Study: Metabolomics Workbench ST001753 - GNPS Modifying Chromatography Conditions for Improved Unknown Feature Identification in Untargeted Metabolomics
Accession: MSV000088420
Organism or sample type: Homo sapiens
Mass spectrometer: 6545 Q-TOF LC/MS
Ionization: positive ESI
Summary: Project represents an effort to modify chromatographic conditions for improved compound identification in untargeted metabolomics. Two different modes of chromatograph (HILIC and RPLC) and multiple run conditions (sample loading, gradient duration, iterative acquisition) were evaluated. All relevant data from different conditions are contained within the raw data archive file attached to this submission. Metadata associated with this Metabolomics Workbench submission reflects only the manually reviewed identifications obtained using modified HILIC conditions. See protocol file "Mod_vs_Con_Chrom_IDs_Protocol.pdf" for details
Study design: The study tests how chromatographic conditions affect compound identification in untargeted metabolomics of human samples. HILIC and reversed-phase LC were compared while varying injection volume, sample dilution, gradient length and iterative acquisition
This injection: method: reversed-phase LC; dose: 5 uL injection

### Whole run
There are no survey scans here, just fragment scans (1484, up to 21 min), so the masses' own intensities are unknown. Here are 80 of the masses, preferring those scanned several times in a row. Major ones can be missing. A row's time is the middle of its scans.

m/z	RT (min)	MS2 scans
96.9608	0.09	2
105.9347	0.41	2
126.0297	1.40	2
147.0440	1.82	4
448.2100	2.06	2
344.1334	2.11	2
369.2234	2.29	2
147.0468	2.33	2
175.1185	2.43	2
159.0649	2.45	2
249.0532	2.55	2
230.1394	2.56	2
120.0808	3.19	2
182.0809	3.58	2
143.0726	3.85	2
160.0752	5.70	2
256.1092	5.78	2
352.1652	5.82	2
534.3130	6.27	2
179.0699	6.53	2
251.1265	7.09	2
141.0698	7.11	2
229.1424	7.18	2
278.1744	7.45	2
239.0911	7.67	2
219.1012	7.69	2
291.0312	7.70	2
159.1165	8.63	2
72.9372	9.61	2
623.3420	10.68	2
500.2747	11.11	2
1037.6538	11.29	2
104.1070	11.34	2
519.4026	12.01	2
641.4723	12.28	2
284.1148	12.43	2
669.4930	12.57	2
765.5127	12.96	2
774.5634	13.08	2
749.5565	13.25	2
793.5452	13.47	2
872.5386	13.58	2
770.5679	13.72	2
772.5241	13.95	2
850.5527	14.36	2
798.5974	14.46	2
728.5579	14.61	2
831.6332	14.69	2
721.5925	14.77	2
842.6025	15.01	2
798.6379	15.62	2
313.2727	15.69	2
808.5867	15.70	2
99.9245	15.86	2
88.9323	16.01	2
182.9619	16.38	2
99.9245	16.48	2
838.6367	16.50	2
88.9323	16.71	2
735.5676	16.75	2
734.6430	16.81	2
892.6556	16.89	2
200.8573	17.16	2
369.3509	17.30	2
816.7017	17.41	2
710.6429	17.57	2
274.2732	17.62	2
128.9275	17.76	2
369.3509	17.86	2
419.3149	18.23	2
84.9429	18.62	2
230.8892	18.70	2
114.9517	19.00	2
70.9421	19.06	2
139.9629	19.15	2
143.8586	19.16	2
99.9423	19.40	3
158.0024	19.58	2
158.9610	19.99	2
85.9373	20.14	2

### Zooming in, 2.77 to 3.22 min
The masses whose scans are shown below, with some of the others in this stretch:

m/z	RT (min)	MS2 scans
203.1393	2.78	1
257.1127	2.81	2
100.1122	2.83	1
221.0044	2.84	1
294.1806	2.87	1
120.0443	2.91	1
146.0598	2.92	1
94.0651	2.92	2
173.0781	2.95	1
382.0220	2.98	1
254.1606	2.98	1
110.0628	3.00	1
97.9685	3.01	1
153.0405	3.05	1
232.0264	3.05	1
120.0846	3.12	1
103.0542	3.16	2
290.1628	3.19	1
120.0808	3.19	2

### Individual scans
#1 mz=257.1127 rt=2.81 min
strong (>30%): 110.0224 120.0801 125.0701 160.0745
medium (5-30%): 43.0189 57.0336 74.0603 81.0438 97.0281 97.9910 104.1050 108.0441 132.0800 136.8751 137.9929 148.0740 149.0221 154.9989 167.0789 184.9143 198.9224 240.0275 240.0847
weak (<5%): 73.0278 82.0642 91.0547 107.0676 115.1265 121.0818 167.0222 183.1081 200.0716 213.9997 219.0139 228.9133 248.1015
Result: C11H17N2O5+; most likely C11H16N2O5 as [M+H]+. No structure assigned. (p = 0.77).
Peak formulas, by exact mass: 57.0336 C3H5O+; 74.0603 C3H8NO+; 81.0438 C4H5N2+; 82.0642 C5H8N+; 97.0281 C5H5O2+; 108.0441 C6H6NO+; 120.0801 C8H10N+; 125.0701 C6H9N2O+; 132.0800 C9H10N+; 149.0221 C8H5O3+; 160.0745 C10H10NO+
Structure candidates for C11H16N2O5 [M+H]+, most likely first: 1-(beta-Ribofuranosyl)-1,4-dihydronicotinamide, NC(=O)C1=CN(C2OC(CO)C(O)C2O)C=CC1 (0.21); C=C1NC(=O)C(C)=CN1C1OC(CO)C(O)C1O (0.05); not listed (0.74)

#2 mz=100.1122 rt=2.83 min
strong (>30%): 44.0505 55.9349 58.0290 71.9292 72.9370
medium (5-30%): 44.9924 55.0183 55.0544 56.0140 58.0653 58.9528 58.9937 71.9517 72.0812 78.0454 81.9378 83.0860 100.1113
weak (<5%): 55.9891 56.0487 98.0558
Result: Best ion formula, uncertain: C6H14N+. This spectrum alone may not be enough to confirm it. Some main peaks are unassigned, so the spectrum may be mixed.

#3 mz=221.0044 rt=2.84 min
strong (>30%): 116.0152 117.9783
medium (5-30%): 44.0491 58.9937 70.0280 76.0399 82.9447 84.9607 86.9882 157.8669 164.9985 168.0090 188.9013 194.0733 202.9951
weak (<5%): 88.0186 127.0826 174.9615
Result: Best ion formula, uncertain: C6H9N2O3S2+. This spectrum alone may not be enough to confirm it. (p = 0.76).
Peak formulas, by exact mass: 44.0491 C2H6N+; 70.0280 C3H4NO+; 76.0399 C2H6NO2+; 116.0152 C4H6NOS+; 117.9783 C3H4NS2+
Structure candidates for C6H8N2O3S2 [M+H]+, most likely first: O=C(O)CNC(=O)C1CSC(=S)N1 (0.24); not listed (0.76)

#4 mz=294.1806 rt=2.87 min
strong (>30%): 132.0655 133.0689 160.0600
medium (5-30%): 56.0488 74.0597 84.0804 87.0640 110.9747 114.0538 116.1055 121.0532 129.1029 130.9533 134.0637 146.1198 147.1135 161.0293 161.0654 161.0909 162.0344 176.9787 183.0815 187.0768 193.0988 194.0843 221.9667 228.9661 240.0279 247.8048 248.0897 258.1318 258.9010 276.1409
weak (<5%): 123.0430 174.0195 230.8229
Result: Small ions: 161.0909 C6H13N2O3+, 132.0655 C5H10NO3+, 84.0804 C5H10N+, 74.0597 C3H8NO+, 56.0488 C3H6N+.

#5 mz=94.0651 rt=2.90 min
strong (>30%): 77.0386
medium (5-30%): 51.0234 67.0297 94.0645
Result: Ion formula C6H8N+; adduct and structure open. (p = 1.00).
Peak formulas, by exact mass: 51.0234 C4H3+ (C2H5N lost); 77.0386 C6H5+ (NH3 lost); 94.0645 C6H8N+ precursor

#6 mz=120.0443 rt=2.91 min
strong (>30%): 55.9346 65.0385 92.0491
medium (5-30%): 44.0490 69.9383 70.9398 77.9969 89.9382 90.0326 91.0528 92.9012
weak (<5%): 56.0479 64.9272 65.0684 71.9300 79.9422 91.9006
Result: Ion formula C7H6NO+; adduct and structure open. Possibly formed in the source. (p = 0.95).
Peak formulas, by exact mass: 65.0385 C5H5+ (C2HNO lost); 77.9969 C4NO+ (C3H6 lost); 90.0326 C6H4N+ (CH2O lost); 92.0491 C6H6N+ (CO lost)

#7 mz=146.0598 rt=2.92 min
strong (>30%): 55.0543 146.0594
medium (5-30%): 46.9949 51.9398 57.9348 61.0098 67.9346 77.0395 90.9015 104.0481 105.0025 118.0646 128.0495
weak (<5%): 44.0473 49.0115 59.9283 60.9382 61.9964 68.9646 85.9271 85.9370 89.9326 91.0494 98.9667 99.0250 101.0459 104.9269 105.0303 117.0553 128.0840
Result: Ion formula C9H8NO+; adduct and structure open.

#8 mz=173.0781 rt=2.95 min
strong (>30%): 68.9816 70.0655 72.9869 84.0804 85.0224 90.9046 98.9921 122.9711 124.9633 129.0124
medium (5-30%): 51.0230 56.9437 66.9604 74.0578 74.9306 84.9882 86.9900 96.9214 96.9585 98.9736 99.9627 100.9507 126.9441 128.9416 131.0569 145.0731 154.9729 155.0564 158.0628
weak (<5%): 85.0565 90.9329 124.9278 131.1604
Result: Unknown.

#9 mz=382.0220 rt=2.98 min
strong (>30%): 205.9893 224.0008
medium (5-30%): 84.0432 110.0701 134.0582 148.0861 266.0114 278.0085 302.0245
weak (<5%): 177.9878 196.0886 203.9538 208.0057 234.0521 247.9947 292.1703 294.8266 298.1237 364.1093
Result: Neutral losses: C6H8O6 to 205.9893. Small ions: 148.0861 C8H10N3+.

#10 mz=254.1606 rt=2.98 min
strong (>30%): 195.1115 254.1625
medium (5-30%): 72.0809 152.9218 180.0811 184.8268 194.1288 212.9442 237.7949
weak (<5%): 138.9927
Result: Small ions: 72.0809 C4H10N+.

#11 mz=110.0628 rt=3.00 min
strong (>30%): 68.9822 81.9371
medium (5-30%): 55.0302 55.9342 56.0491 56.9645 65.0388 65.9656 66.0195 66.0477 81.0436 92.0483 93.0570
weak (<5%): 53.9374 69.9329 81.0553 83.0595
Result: Unassigned.

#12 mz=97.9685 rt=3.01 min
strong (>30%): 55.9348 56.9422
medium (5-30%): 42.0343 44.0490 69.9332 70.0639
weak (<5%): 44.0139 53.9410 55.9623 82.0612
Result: Reads as inorganic or metal-containing ion. (p = 0.80)

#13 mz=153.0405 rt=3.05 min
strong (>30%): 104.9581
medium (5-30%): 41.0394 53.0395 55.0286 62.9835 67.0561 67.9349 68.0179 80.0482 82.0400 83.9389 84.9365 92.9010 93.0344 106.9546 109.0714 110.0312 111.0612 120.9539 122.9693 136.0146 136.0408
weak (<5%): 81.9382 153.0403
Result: C5H5N4O2+; most likely C5H4N4O2 as [M+H]+. No structure assigned. Some main peaks are unassigned, so the spectrum may be mixed.

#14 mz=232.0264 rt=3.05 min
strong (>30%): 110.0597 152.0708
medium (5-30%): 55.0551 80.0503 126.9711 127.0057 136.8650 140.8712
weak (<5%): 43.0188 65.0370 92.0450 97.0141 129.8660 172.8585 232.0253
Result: Tentatively Paracetamol sulfate, CC(=O)Nc1ccc(OS(=O)(=O)O)cc1 (C8H9NO5S, [M+H]+). This spectrum alone may not be enough to confirm it. (p = 0.52).
Peak formulas, by exact mass: 110.0597 C6H8NO+; 126.9711 C4HNO2S+•; 127.0057 C2H7O4S+; 152.0708 C8H10NO2+ (SO3 lost); 232.0253 C8H10NO5S+ precursor
Structure candidates for C8H9NO5S [M+H]+, most likely first: Paracetamol sulfate, CC(=O)Nc1ccc(OS(=O)(=O)O)cc1 (0.52); not listed (0.48)

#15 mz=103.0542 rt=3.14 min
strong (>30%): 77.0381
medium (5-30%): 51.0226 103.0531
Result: Ion formula C8H7+; adduct and structure open. (p = 0.99).
Peak formulas, by exact mass: 51.0226 C4H3+ (C4H4 lost); 77.0381 C6H5+ (C2H2 lost); 103.0531 C8H7+ precursor

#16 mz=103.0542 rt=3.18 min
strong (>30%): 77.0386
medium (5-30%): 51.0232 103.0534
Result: Ion formula C8H7+; adduct and structure open. (p = 0.99).
Peak formulas, by exact mass: 51.0232 C4H3+ (C4H4 lost); 77.0386 C6H5+ (C2H2 lost); 103.0534 C8H7+ precursor

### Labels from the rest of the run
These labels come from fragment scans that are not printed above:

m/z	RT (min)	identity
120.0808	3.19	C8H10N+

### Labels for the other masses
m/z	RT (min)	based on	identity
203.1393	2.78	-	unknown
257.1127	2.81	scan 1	probably C11H16N2O5 [M+H]+
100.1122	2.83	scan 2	tentatively C6H14N+ (the spectrum may be mixed)
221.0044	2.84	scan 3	tentatively C6H9N2O3S2+
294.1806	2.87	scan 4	unknown
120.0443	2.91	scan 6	probably C7H6NO+
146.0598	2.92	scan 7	probably C9H8NO+
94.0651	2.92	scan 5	C6H8N+
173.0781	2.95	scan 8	unknown
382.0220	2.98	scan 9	unknown
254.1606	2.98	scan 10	unknown
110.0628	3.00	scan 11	unknown
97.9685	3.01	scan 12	probably an inorganic or metal-containing ion
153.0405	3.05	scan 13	probably C5H4N4O2 [M+H]+ (the spectrum may be mixed)
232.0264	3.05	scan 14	tentatively Paracetamol sulfate, C8H9NO5S [M+H]+
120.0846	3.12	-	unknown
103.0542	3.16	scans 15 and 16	C8H7+
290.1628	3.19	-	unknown